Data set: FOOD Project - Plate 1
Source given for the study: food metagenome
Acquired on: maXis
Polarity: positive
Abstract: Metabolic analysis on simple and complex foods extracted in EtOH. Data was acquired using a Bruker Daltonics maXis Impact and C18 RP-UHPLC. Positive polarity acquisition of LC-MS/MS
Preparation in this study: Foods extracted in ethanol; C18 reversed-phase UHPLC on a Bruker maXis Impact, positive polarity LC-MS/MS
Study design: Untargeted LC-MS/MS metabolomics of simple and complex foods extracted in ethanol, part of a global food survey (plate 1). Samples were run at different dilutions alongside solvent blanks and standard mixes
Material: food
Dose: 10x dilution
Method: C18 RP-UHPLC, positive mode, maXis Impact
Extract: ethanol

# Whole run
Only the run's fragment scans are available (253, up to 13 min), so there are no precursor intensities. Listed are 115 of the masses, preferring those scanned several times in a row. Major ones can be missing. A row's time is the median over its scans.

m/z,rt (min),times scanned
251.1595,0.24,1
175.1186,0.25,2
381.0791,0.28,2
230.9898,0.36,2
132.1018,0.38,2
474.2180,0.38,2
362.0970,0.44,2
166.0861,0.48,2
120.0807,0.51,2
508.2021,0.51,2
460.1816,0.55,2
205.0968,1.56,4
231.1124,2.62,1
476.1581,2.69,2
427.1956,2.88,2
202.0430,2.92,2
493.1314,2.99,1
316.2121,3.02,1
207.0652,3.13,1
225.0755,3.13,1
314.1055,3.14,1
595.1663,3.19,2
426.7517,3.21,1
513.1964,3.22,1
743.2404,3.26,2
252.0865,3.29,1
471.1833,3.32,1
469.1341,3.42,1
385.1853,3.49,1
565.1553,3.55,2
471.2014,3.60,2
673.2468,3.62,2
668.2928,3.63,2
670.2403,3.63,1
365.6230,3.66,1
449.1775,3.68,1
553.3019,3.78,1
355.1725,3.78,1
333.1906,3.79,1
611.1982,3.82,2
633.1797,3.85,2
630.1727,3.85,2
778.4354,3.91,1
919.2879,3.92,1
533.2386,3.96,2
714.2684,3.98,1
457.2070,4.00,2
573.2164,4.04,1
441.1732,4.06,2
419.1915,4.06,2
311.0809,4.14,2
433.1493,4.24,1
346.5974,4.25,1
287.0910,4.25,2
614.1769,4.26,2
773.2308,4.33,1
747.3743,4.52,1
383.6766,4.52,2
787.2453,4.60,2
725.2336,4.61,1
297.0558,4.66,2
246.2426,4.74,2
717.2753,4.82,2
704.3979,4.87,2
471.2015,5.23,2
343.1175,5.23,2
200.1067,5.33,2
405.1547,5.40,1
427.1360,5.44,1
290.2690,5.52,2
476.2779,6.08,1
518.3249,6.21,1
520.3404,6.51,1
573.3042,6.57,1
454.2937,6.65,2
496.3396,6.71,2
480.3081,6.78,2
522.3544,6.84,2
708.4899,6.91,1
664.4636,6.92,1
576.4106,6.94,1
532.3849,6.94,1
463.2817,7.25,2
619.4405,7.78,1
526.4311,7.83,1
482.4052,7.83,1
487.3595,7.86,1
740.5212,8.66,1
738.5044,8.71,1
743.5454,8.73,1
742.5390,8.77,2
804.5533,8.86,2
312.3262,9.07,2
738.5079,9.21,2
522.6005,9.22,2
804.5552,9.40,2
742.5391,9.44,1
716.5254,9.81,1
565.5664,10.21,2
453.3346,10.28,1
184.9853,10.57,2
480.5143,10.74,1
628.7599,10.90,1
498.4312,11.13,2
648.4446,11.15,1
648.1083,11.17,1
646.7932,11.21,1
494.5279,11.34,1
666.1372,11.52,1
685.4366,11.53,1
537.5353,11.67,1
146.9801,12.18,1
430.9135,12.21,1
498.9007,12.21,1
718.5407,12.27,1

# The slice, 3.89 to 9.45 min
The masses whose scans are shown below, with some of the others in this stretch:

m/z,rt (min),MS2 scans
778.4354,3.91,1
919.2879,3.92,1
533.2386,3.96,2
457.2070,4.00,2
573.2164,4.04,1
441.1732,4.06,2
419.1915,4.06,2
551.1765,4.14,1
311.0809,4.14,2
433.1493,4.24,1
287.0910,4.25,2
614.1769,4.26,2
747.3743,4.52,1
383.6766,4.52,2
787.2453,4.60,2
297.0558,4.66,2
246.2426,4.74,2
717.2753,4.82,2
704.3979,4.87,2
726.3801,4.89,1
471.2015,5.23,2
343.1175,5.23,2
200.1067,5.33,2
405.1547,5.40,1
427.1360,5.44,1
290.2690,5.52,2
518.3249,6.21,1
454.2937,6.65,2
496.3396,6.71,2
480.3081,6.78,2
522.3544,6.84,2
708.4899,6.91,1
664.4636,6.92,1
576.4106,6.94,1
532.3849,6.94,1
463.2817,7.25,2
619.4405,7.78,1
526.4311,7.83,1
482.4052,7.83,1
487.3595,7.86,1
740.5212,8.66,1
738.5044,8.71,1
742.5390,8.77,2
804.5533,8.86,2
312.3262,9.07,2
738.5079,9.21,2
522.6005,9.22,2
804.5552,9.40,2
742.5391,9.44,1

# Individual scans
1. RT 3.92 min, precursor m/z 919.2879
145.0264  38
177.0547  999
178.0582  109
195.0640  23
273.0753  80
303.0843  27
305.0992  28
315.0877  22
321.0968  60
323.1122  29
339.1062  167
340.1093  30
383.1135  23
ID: The ion is C43H51O22+.
Peaks:
- 177.0547 C10H9O3+
- 273.0753 C15H13O5+
- 321.0968 C16H17O7+
- 339.1062 C16H19O8+

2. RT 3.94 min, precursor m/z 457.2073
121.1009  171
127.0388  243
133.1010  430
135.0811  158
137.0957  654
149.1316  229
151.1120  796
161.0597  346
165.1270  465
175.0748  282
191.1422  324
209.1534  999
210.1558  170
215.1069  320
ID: Ion C22H33O10+, likely [M+H]+ of C22H32O10; structure open.
Ranked candidates for C22H32O10 [M+H]+:
- CC1=CC(=O)CC(C)(C)C1C=CC(C)OC1OC(COC(=O)CC(=O)O)C(O)C(O)C1O (in silico) (0.15)
- none of these (0.85)
Peaks:
- 121.1009 C9H13+
- 127.0388 C6H7O3+
- 133.1010 C10H13+
- 135.0811 C9H11O+
- 137.0957 C9H13O+
- 149.1316 C11H17+
- 151.1120 C10H15O+
- 161.0597 C10H9O2+
- 165.1270 C11H17O+
- 175.0748 C11H11O2+
- 191.1422 C13H19O+
- 209.1534 C13H21O2+
- 215.1069 C14H15O2+

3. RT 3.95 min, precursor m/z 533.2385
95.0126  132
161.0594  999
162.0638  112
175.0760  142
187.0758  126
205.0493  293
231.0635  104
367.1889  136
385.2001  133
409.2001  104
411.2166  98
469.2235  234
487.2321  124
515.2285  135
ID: Ion C28H37O10+, likely [M+H]+ of C28H36O10; structure open.
Ranked candidates for C28H36O10 [M+H]+:
- Nomilinic acid, CC(=O)OC(CC(=O)O)C1(C)C(C(C)(C)O)CC(=O)C2(C)C1CCC1(C)C(c3ccoc3)OC(=O)C3OC312 (0.41)
- CC(=O)OC1CC(=O)OCC12C(C(C)(C)O)CC(O)C1(C)C2CCC2(C)C(c3ccoc3)OC(=O)C3OC321 (0.03)
- CC(=O)OC1CC2C(C)(C)OC(=O)CC(O)C2(C)C2C(O)CC3(C)C(c4ccoc4)OC(=O)C4OC43C12C (0.03)
- CC(=O)OC1CC(=O)OC(C)(C)C2C(O)C(O)C3(C)C(CCC4(C)C(c5ccoc5)OC(=O)C5OC543)C12C (in silico) (0.03)
- CC(=O)OC(C)(C)C1C(=O)CC2(C)C(CCC3(C)C(c4ccoc4)OC(=O)C4OC432)C1(C)C(O)CC(=O)O (0.03)
- none of these (0.47)
Peaks:
- 95.0126 C5H3O2+
- 161.0594 C10H9O2+
- 175.0760 C11H11O2+
- 187.0758 C12H11O2+
- 205.0493 C11H9O4+
- 367.1889 C23H27O4+
- 385.2001 C23H29O5+
- 409.2001 C25H29O5+
- 411.2166 C25H31O5+
- 469.2235 C27H33O7+ loss of CH2O2 + H2O
- 487.2321 C27H35O8+ loss of CH2O2
- 515.2285 C28H35O9+ loss of H2O

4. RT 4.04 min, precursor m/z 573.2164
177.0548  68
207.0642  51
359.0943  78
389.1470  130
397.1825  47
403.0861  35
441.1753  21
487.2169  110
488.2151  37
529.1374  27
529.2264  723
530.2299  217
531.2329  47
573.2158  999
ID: Ion C24H38NaO14+, likely [M+Na]+ of C24H38O14; structure open.
Peaks:
- 177.0548 C10H9O3+
- 207.0642 C11H11O4+
- 359.0943 C13H20NaO10+
- 397.1825 C18H30NaO8+
- 529.2264 C23H38NaO12+ loss of CO2
- 573.2158 precursor

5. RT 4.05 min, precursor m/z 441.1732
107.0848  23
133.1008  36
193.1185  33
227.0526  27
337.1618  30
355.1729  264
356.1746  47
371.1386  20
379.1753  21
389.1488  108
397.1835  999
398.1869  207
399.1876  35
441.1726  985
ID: Ion C19H30NaO10+, likely [M+Na]+ of C19H30O10; structure open.
Peaks:
- 355.1729 C16H28NaO7+ loss of C3H2O3
- 397.1835 C18H30NaO8+ loss of CO2
- 441.1726 precursor

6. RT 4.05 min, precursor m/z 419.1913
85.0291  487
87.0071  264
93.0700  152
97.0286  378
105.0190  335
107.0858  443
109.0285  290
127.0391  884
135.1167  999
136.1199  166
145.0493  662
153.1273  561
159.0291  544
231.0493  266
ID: Appears at about the same time as scan 5, and together they fit one molecule, C19H30O10, as [M+Na]+ there and [M+H]+ here. That would make the ion C19H31O10+.
Ranked candidates for C19H30O10 [M+H]+:
- CC(C)C1=CC(OC2OC(COC(=O)CC(=O)O)C(O)C(O)C2O)C(C)(O)CC1 (0.13)
- CC(C)C1=C(OC2OC(COC(=O)CC(=O)O)C(O)C(O)C2O)CC(C)(O)CC1 (0.05)
- none of these (0.82)
Peaks:
- 85.0291 C4H5O2+
- 87.0071 C3H3O3+
- 93.0700 C7H9+
- 97.0286 C5H5O2+
- 105.0190 C3H5O4+
- 107.0858 C8H11+
- 109.0285 C6H5O2+
- 127.0391 C6H7O3+
- 135.1167 C10H15+
- 145.0493 C6H9O4+
- 153.1273 C10H17O+
- 159.0291 C6H7O5+
- 231.0493 C9H11O7+

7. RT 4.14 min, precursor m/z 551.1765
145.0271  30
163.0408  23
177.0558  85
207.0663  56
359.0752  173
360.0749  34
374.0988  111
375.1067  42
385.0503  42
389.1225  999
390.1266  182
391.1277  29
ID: Ion C26H31O13+, likely [M+H]+ of C26H30O13; structure open. Class: Flavonoids.
Peaks:
- 359.0752 C18H15O8+
- 374.0988 C19H18O8+•
- 375.1067 C19H19O8+
- 389.1225 C20H21O8+

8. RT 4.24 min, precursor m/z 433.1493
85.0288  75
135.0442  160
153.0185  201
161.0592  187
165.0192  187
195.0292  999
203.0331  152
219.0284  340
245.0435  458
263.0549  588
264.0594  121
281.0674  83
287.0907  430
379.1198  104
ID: Ion C22H25O9+, likely [M+H]+ of C22H24O9; structure open.
Peaks:
- 85.0288 C4H5O2+
- 135.0442 C8H7O2+
- 153.0185 C7H5O4+
- 161.0592 C10H9O2+
- 195.0292 C9H7O5+
- 203.0331 C11H7O4+
- 219.0284 C11H7O5+
- 245.0435 C13H9O5+
- 263.0549 C13H11O6+
- 287.0907 C16H15O5+

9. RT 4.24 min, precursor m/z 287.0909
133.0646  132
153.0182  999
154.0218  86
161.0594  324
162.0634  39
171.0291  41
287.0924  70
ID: Level 2: isosakuranetin | C16H14O5 | [M+H]+ | COc1ccc(C2CC(=O)c3c(O)cc(O)cc3O2)cc1. Class: Phenylpropanoids and polyketides > Flavonoids.
Peaks:
- 133.0646 C9H9O+
- 153.0182 C7H5O4+
- 161.0594 C10H9O2+
- 287.0924 precursor

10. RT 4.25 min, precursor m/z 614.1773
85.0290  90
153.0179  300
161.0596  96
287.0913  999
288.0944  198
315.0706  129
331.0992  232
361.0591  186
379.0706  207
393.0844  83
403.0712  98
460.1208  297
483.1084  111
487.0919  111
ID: Low-mass fragments fit 85.0290 C4H5O2+.

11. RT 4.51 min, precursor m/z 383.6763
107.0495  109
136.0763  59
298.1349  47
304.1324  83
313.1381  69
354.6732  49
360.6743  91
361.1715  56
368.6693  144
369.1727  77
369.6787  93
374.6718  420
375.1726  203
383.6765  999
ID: Low-mass fragments fit 136.0763 C8H10NO+, 107.0495 C7H7O+.

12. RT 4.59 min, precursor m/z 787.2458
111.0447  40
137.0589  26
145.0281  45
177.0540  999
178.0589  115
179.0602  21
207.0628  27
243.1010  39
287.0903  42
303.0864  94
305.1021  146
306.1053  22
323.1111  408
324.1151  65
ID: The ion is C38H43O18+. Class: Flavonoids.
Peaks:
- 145.0281 C9H5O2+
- 177.0540 C10H9O3+
- 287.0903 C16H15O5+
- 303.0864 C16H15O6+
- 305.1021 C16H17O6+
- 323.1111 C16H19O7+

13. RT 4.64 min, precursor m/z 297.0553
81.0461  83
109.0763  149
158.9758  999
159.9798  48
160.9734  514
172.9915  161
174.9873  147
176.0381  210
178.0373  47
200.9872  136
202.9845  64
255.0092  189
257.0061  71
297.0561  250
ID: Putatively imazalil (C14H14Cl2N2O, [M+H]+): C=CCOC(Cn1ccnc1)c1ccc(Cl)cc1Cl. Belongs to Benzenoids > Benzene and substituted derivatives.
Peaks:
- 109.0763 C6H9N2+
- 158.9758 C7H5Cl2+
- 172.9915 C8H7Cl2+
- 176.0381 C11H9Cl+•
- 200.9872 C9H7Cl2O+ loss of C5H8N2
- 255.0092 C11H9Cl2N2O+ loss of C3H6
- 297.0561 precursor

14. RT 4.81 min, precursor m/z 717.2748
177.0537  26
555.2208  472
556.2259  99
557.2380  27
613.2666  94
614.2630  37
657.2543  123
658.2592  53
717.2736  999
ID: Ion C34H46NaO15+, likely [M+Na]+ of C34H46O15; structure open.
Ranked candidates for C34H46O15 [M+Na]+:
- Nomilin glucoside, CC(=O)OC1CC(=O)OC(C)(C)C2CC(=O)C3(C)C(CCC(C)(C(OC4OC(CO)C(O)C(O)C4O)c4ccoc4)C34OC4C(=O)O)C12C (0.23)
- CC(=O)OC(CC(=O)O)C1(C)C(C(C)(C)OC2OC(CO)C(O)C(O)C2O)CC(=O)C2(C)C1CCC1(C)C(c3ccoc3)OC(=O)C3OC312 (0.04)
- none of these (0.73)
Peaks:
- 177.0537 C10H9O3+
- 555.2208 C28H36NaO10+
- 613.2666 C33H41O11+
- 717.2736 precursor

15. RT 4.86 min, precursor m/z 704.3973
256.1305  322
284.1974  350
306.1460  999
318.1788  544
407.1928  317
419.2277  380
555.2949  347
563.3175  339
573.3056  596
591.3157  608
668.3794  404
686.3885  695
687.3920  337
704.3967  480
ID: Ion C34H54N7O9+, likely [M+H]+ of C34H53N7O9; structure open. Class: Carboxylic acids and derivatives.
Peaks:
- 256.1305 C12H14N7+
- 284.1974 C14H26N3O3+
- 407.1928 C19H27N4O6+
- 563.3175 C27H43N6O7+
- 668.3794 C34H50N7O7+ loss of 2 H2O
- 686.3885 C34H52N7O8+ loss of H2O
- 704.3967 precursor

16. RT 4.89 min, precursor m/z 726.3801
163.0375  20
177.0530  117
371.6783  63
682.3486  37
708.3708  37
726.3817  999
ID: Elutes with scan 15, and together they fit one molecule, C34H53N7O9, as [M+H]+ there and [M+Na]+ here. The ion is then C34H53N7NaO9+.
Peaks:
- 163.0375 C7H5N3O2+•
- 708.3708 C34H51N7NaO8+ loss of H2O
- 726.3817 precursor

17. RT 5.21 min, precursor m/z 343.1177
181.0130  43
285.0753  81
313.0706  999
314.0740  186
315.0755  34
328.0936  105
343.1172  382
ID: Neutral formula C19H18O6 ([M+H]+); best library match 6-Demethoxytangeretin, SMILES COc1ccc(-c2cc(=O)c3c(OC)cc(OC)c(OC)c3o2)cc1.
Peaks:
- 181.0130 C8H5O5+
- 285.0753 C16H13O5+ loss of C3H6O
- 313.0706 C17H13O6+ loss of C2H6
- 328.0936 C18H16O6+•
- 343.1172 precursor

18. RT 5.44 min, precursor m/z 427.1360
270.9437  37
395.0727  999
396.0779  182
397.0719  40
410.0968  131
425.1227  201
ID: The ion is C21H24NaO8+. This scan alone may not settle the call. Much of the strong signal is not assigned to this ion.

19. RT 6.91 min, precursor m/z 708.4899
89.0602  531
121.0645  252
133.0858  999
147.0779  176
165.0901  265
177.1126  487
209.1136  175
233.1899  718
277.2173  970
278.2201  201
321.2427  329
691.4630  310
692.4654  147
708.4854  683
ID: Tentatively Octoxynol-11, CC(C)(C)CC(C)(C)c1ccc(OCCOCCOCCOCCOCCOCCOCCOCCOCCOCCOCCO)cc1 (C36H66O12, [M+NH4]+).
Ranked candidates for C36H66O12 [M+NH4]+:
- Octoxynol-11, CC(C)(C)CC(C)(C)c1ccc(OCCOCCOCCOCCOCCOCCOCCOCCOCCOCCOCCO)cc1 (0.56)
- CCCCCCCCc1ccc(OCCOCCOCCOCCOCCOCCOCCOCCOCCOCCOCCO)cc1 (0.08)
- none of these (0.36)
Peaks:
- 89.0602 C4H9O2+
- 121.0645 C8H9O+
- 133.0858 C6H13O3+
- 165.0901 C10H13O2+
- 177.1126 C8H17O4+
- 233.1899 C16H25O+
- 277.2173 C18H29O2+
- 321.2427 C20H33O3+
- 691.4630 C36H67O12+ loss of NH3
- 708.4854 precursor

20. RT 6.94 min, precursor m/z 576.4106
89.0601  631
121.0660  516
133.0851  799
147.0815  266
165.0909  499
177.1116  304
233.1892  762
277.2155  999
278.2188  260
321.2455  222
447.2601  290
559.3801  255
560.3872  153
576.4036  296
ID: Tentatively Anapoe-X-114, CC(C)(C)CC(C)(C)c1ccc(OCCOCCOCCOCCOCCOCCOCCOCCO)cc1 (C30H54O9, [M+NH4]+).
Ranked candidates for C30H54O9 [M+NH4]+:
- Anapoe-X-114, CC(C)(C)CC(C)(C)c1ccc(OCCOCCOCCOCCOCCOCCOCCOCCO)cc1 (0.57)
- none of these (0.43)
Peaks:
- 89.0601 C4H9O2+
- 133.0851 C6H13O3+
- 165.0909 C10H13O2+
- 177.1116 C8H17O4+
- 233.1892 C16H25O+
- 277.2155 C18H29O2+
- 447.2601 C22H39O9+
- 576.4036 precursor

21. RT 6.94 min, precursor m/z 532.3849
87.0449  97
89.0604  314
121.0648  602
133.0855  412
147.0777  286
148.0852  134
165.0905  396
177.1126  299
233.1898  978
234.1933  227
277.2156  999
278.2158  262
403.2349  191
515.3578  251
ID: [M+NH4]+ of C28H50O8, probably CC(C)(C)CC(C)(C)c1ccc(OCCOCCOCCOCCOCCOCCOCCO)cc1.
Ranked candidates for C28H50O8 [M+NH4]+:
- CC(C)(C)CC(C)(C)c1ccc(OCCOCCOCCOCCOCCOCCOCCO)cc1 (0.74)
- none of these (0.26)
Peaks:
- 87.0449 C4H7O2+
- 121.0648 C8H9O+
- 165.0905 C10H13O2+
- 233.1898 C16H25O+
- 277.2156 C18H29O2+
- 515.3578 C28H51O8+ loss of NH3

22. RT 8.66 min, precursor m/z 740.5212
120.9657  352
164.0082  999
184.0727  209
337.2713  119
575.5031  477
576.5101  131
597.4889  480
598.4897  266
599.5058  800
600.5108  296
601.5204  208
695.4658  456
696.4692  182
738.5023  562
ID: Tentative composition C41H75NO8P+. Class: Glycerophospholipids.
Peaks:
- 184.0727 C5H15NO4P+
- 575.5031 C37H67O4+
- 576.5101 C33H71NO4P+
- 597.4889 C39H65O4+
- 599.5058 C39H67O4+
- 601.5204 C39H69O4+
- 695.4658 C39H68O8P+ loss of C2H7N

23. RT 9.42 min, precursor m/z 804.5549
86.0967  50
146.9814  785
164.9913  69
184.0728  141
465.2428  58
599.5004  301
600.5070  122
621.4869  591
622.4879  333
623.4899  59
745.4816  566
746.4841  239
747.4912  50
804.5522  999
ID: Ion C44H80NNaO8P+, likely [M+Na]+ of C44H80NO8P; structure open. Class: Glycerophospholipids.
Peaks:
- 86.0967 C5H12N+
- 146.9814 C2H5NaO4P+
- 164.9913 C2H7NaO5P+
- 600.5070 C33H72NNaO4P+
- 747.4912 C41H73NaO8P+ loss of C3H7N
- 804.5522 precursor

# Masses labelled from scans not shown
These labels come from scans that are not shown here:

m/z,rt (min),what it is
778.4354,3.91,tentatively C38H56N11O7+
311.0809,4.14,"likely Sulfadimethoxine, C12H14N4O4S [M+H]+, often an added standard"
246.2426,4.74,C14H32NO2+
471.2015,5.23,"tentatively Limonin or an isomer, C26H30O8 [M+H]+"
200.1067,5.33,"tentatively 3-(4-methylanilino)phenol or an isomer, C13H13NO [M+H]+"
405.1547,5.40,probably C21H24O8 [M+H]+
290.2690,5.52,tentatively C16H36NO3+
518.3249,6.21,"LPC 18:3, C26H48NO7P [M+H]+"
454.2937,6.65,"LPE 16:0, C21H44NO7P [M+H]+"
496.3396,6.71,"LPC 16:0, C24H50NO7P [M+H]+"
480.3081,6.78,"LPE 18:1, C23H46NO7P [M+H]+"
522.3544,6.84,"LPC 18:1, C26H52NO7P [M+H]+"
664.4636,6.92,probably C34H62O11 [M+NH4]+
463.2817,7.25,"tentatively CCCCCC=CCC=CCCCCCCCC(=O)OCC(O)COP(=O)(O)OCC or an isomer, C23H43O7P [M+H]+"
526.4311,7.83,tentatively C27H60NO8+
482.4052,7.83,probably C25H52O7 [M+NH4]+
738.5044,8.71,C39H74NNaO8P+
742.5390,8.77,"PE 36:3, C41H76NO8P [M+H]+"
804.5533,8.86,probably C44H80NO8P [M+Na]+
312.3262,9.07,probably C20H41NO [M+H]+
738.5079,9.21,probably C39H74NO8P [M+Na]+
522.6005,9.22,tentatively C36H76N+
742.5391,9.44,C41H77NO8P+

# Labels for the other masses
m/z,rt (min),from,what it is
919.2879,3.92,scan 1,C43H51O22+
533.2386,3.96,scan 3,probably C28H36O10 [M+H]+
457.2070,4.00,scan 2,probably C22H32O10 [M+H]+
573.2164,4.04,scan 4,probably C24H38O14 [M+Na]+
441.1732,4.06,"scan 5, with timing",probably [M+Na]+ of the molecule that gives 419.1915 (C19H30O10)
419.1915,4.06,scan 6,probably C19H30O10 [M+H]+
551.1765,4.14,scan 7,probably C26H30O13 [M+H]+
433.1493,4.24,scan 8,probably C22H24O9 [M+H]+
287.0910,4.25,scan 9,"putatively isosakuranetin, C16H14O5 [M+H]+"
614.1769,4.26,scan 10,no label
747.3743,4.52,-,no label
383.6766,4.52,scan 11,no label
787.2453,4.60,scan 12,C38H43O18+
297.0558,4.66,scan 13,"putatively imazalil, C14H14Cl2N2O [M+H]+"
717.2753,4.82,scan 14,probably C34H46O15 [M+Na]+
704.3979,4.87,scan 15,probably C34H53N7O9 [M+H]+
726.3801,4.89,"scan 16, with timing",probably [M+Na]+ of the molecule that gives 704.3979 (C34H53N7O9)
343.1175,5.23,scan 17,"putatively 6-Demethoxytangeretin, C19H18O6 [M+H]+"
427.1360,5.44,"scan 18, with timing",probably [M+Na]+ of the molecule that gives 405.1547 (C21H24O8)
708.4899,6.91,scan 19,"tentatively Octoxynol-11, C36H66O12 [M+NH4]+, usually a lab contaminant"
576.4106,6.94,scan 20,"tentatively Anapoe-X-114, C30H54O9 [M+NH4]+, usually a lab contaminant"
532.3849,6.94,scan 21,"likely CC(C)(C)CC(C)(C)c1ccc(OCCOCCOCCOCCOCCOCCOCCO)cc1, C28H50O8 [M+NH4]+, usually a lab contaminant"
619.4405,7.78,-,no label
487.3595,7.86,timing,probably [M+Na]+ of the molecule that gives 482.4052 (C25H52O7)
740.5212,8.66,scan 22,tentatively C41H75NO8P+
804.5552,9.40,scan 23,probably C44H80NO8P [M+Na]+

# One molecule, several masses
- At 4.06 min, 2 masses probably come from one molecule, C19H30O10: 419.1915 [M+H]+ and 441.1732 [M+Na]+.
- At 4.87 min, 2 masses probably come from one molecule, C34H53N7O9: 704.3979 [M+H]+ and 726.3801 [M+Na]+.
- At 5.40 min, 2 masses probably come from one molecule, C21H24O8: 405.1547 [M+H]+ and 427.1360 [M+Na]+.
- At 7.83 min, 2 masses probably come from one molecule, C25H52O7: 482.4052 [M+NH4]+ and 487.3595 [M+Na]+.